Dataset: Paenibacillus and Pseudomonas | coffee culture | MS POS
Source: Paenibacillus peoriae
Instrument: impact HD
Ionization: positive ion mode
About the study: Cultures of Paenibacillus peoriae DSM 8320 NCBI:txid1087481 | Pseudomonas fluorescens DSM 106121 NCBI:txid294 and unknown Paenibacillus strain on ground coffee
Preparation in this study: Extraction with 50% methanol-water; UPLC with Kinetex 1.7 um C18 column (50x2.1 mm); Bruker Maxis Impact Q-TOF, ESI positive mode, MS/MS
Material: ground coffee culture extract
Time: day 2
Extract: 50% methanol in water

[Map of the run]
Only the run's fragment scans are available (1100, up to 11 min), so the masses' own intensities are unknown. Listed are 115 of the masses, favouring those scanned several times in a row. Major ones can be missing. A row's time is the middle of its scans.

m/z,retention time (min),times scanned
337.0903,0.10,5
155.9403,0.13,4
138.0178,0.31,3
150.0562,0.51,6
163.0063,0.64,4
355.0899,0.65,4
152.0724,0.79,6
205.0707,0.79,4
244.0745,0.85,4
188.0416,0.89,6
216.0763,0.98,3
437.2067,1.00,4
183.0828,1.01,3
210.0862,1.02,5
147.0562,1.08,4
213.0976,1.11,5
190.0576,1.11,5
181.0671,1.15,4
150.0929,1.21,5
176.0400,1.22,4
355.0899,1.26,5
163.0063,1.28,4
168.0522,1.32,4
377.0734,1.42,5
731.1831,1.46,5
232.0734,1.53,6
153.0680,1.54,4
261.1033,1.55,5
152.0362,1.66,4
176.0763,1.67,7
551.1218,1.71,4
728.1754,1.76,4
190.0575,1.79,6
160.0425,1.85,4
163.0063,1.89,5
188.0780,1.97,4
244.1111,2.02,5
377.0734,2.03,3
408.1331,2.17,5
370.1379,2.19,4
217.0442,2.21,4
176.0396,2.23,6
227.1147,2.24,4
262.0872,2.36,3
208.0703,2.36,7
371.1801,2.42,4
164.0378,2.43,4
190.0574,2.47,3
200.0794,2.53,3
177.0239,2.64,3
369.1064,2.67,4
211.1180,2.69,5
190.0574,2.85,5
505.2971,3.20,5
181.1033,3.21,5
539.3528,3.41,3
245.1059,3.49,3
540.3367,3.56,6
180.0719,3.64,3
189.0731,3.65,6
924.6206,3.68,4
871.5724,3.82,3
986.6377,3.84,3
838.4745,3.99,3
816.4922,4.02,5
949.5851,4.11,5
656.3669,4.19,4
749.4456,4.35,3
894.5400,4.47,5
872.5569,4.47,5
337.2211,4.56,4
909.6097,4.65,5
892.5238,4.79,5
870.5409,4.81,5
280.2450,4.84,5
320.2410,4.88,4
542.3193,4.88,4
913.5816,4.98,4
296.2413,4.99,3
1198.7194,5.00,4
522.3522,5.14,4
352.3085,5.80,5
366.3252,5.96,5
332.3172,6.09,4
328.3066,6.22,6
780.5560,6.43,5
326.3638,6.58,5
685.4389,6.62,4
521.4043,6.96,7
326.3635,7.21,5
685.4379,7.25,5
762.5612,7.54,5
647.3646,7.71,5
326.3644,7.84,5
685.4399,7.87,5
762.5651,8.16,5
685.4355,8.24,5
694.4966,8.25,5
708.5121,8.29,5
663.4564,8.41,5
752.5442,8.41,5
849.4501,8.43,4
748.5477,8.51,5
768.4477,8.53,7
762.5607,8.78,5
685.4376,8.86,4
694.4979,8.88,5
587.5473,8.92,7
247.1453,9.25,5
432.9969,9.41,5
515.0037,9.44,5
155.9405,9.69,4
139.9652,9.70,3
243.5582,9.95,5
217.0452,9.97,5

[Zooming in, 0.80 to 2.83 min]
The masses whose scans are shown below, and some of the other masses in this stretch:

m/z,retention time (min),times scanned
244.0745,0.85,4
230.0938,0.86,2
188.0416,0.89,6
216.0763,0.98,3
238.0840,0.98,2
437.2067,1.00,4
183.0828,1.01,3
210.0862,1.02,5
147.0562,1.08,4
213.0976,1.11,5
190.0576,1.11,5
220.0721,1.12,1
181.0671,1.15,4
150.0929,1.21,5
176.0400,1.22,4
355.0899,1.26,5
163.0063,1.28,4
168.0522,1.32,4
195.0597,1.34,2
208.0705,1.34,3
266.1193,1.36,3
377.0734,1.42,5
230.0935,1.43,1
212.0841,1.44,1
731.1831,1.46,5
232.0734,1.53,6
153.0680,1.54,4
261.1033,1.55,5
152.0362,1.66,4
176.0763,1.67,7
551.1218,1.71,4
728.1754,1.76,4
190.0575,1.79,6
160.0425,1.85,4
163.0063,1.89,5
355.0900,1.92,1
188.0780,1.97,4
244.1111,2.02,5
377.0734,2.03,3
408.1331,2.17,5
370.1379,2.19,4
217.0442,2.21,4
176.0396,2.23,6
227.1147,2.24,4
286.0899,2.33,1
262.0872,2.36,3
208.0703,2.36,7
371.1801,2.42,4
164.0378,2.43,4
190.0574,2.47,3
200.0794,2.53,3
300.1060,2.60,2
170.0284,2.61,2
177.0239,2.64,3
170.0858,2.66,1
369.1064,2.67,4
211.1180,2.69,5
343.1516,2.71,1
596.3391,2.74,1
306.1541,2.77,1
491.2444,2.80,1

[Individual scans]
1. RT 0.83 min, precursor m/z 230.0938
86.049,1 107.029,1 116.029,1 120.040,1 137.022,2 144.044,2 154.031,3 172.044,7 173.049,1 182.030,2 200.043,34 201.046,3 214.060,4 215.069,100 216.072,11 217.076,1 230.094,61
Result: Ion formula probably C12H12N3O2+.
Fragment ions: 215.069 C11H9N3O2+•; 230.094 C12H12N3O2+ (precursor)

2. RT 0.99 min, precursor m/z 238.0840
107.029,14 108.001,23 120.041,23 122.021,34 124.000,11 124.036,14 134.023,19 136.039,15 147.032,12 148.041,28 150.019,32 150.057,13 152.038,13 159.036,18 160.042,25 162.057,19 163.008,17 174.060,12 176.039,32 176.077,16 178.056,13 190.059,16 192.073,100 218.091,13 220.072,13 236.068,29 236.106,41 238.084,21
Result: Ion formula probably C10H12N3O4+. This ion alone may not settle the call. Some main peaks are unassigned, so the spectrum may be mixed.

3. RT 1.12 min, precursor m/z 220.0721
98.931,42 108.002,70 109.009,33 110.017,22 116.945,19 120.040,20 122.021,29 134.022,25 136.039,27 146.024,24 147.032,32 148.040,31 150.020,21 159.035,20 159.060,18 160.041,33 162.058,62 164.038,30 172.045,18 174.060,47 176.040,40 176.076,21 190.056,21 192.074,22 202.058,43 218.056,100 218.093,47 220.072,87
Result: Ion C10H10N3O3+, likely [M+H]+ of C10H9N3O3; structure open.

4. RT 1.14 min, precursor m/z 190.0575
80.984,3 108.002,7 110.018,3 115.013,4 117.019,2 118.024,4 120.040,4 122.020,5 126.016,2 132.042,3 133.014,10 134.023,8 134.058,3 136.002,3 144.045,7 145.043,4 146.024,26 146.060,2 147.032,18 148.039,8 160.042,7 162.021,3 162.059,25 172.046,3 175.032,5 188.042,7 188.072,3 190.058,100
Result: Mass differences fit H2O to 172.046. Fragments with one fitting formula: 117.019 C4H5O4+.

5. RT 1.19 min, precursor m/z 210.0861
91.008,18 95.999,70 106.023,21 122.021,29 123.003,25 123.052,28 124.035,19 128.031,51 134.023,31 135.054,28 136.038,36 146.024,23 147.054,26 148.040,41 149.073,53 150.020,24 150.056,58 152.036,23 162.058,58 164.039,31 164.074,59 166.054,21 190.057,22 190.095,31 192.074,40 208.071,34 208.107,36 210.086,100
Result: Mass differences fit H2O to 192.074, C2H5NO2 to 135.054.

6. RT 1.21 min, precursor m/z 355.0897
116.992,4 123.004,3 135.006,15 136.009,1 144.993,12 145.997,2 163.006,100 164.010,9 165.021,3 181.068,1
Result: Ranked ion formulas (unconfirmed): C16H14F3N2O4+, score 0.14.

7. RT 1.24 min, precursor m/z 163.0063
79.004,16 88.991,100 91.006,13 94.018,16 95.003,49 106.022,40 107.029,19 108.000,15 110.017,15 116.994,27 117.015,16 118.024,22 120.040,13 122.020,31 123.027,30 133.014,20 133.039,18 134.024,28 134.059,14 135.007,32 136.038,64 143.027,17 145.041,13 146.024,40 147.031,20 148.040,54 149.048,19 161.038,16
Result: Reads as metal adduct ion.

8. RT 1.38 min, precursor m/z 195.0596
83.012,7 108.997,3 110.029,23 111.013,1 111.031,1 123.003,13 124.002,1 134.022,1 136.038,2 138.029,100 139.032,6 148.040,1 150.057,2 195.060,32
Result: No confident match or formula.

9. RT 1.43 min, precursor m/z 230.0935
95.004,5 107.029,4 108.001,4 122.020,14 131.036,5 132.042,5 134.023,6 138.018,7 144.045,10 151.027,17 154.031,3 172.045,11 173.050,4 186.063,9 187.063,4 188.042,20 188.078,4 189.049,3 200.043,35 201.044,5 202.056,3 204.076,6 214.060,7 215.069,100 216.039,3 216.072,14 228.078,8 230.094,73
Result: Ion formula probably C12H12N3O2+.

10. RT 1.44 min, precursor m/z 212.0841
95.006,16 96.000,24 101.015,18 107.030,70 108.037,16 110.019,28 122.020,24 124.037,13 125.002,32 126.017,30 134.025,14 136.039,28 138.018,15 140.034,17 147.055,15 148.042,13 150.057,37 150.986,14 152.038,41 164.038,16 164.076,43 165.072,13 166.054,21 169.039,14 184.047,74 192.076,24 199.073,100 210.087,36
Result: Mass differences fit HF to 192.076.

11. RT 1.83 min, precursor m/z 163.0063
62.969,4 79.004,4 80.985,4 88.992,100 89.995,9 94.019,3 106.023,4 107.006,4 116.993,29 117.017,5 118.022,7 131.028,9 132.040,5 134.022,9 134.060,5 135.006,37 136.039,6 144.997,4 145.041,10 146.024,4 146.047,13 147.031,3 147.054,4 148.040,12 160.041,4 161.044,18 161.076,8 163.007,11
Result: Reads as metal adduct ion.

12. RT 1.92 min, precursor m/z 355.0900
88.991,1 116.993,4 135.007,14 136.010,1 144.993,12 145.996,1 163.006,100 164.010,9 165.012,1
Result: Ranked ion formulas (unconfirmed): C16H14F3N2O4+, score 0.17.

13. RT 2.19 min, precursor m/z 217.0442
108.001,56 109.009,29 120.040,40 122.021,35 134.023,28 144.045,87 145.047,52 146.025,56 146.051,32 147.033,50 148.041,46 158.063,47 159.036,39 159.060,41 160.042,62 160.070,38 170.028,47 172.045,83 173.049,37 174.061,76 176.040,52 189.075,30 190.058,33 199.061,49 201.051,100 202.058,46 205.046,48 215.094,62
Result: Reads as inorganic or metal-containing ion. A better scan would help confirm this.

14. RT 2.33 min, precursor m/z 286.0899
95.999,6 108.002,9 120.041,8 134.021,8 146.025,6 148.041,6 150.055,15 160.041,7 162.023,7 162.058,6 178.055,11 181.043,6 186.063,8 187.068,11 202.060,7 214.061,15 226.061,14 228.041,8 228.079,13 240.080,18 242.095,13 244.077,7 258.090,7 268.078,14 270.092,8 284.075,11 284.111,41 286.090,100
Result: Mass differences fit H2O to 268.078, C2H2O to 244.077.

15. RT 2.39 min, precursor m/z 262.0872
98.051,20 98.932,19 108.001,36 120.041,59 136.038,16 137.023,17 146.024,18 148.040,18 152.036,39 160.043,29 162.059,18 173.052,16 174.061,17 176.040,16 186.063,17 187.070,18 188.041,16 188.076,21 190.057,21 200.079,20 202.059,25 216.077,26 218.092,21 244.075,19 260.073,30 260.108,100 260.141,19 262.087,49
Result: Mass differences fit H2O to 244.075.

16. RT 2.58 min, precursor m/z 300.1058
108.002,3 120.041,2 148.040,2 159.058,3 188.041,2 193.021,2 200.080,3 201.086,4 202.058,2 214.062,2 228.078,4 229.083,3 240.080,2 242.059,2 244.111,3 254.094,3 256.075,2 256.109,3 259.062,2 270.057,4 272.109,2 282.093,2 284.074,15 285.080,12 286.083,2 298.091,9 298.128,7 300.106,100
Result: Mass differences fit H2O to 282.093, CO to 272.109, C6H12O6 to 120.041.

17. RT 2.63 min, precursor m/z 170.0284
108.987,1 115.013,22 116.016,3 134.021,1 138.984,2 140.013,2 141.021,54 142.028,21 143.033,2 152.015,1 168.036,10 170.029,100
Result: Probably not a sample metabolite as such: calcium adduct ion, CaC9H8N+.

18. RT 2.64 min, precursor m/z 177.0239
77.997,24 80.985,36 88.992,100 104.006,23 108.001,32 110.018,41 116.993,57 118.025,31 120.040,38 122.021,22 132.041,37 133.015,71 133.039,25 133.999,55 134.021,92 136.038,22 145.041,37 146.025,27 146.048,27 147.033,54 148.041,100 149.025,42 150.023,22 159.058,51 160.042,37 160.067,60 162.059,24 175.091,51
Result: Probably not a sample metabolite as such: calcium adduct ion, CaC5H12NOCl+.

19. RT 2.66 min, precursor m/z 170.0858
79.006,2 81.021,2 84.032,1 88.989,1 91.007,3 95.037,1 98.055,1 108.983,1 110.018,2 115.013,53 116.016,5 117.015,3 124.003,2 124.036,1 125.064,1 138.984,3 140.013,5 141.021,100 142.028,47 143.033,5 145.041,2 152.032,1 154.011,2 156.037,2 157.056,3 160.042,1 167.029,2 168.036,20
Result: Probably not a sample metabolite as such: calcium adduct ion, CaC7H16NO+.

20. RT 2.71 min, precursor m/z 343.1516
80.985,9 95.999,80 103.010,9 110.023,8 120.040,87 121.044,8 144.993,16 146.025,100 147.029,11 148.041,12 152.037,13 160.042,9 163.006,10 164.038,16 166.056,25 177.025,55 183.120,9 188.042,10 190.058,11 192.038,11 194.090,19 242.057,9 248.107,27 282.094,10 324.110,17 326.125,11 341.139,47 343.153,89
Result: Mass differences fit NH3 to 326.125. Fragments with one fitting formula: 110.023 C5H4NO2+.

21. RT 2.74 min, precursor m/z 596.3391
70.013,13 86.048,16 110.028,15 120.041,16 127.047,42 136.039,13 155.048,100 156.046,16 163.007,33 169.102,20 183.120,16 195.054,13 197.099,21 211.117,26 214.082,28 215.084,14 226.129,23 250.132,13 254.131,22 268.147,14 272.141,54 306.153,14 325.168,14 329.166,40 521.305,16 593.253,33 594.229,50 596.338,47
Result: Mass differences fit C2H5NO2 to 521.305. Fragments with one fitting formula: 169.102 C13H13+.

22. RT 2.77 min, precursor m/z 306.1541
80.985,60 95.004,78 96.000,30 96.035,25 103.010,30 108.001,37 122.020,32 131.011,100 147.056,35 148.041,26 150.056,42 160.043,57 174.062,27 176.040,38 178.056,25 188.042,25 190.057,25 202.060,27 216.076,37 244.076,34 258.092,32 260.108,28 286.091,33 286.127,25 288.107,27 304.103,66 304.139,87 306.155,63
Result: Ion formula probably C13H24NO7+. This spectrum alone may not be enough to confirm it. Some main peaks are unassigned, so the spectrum may be mixed.

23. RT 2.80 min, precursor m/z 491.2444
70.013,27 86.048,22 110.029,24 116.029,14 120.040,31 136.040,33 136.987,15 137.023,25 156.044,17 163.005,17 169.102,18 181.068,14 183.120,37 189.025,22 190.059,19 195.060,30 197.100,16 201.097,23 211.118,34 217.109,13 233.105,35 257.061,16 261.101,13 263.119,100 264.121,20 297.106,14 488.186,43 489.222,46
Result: Fragments with one fitting formula: 169.102 C13H13+.

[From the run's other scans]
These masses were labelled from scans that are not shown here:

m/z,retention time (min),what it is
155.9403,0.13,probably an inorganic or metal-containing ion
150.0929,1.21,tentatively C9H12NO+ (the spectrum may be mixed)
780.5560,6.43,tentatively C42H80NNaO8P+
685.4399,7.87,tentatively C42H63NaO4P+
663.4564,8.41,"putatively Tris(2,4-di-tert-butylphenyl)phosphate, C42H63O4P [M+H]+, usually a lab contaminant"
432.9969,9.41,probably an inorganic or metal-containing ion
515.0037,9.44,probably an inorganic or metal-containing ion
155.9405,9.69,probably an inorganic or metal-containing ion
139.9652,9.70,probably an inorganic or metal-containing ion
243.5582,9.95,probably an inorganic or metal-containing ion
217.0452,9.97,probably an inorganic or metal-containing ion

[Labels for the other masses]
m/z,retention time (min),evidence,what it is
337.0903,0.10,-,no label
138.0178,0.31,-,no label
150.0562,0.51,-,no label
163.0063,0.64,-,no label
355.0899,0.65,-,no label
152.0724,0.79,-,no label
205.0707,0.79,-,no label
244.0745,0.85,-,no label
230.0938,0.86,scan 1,tentatively C12H12N3O2+
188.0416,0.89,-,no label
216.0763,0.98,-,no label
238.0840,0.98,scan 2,tentatively C10H12N3O4+ (the spectrum may be mixed)
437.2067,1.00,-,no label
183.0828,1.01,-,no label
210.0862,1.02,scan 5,no label
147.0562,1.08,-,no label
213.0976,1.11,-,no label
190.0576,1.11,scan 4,no label
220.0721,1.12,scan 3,probably C10H9N3O3 [M+H]+
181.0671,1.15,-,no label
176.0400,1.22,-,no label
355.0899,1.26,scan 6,no label
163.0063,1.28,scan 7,probably a metal adduct ion
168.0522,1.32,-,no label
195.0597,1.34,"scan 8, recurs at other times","no label (perhaps background, or a peak's tail)"
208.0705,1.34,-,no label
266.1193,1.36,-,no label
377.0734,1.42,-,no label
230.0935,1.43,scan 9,tentatively C12H12N3O2+
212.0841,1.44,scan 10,no label
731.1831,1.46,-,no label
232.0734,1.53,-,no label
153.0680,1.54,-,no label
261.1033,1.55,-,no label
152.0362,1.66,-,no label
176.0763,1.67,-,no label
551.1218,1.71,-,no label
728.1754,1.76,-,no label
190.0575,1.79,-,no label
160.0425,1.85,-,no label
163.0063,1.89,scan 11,probably a metal adduct ion
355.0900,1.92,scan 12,no label
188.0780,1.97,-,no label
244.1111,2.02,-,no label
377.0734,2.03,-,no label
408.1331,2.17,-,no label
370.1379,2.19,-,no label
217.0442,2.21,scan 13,probably an inorganic or metal-containing ion
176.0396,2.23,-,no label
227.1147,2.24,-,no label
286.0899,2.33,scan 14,no label
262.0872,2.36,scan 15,no label
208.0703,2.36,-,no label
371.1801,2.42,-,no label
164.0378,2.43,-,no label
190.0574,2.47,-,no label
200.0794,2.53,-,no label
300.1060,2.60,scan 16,no label
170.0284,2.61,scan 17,probably a calcium adduct ion
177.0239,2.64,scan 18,probably a calcium adduct ion
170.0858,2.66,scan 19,probably a calcium adduct ion
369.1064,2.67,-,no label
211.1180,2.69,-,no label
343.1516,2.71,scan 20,no label
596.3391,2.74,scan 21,no label
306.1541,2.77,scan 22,tentatively C13H24NO7+ (the spectrum may be mixed)
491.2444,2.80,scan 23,no label
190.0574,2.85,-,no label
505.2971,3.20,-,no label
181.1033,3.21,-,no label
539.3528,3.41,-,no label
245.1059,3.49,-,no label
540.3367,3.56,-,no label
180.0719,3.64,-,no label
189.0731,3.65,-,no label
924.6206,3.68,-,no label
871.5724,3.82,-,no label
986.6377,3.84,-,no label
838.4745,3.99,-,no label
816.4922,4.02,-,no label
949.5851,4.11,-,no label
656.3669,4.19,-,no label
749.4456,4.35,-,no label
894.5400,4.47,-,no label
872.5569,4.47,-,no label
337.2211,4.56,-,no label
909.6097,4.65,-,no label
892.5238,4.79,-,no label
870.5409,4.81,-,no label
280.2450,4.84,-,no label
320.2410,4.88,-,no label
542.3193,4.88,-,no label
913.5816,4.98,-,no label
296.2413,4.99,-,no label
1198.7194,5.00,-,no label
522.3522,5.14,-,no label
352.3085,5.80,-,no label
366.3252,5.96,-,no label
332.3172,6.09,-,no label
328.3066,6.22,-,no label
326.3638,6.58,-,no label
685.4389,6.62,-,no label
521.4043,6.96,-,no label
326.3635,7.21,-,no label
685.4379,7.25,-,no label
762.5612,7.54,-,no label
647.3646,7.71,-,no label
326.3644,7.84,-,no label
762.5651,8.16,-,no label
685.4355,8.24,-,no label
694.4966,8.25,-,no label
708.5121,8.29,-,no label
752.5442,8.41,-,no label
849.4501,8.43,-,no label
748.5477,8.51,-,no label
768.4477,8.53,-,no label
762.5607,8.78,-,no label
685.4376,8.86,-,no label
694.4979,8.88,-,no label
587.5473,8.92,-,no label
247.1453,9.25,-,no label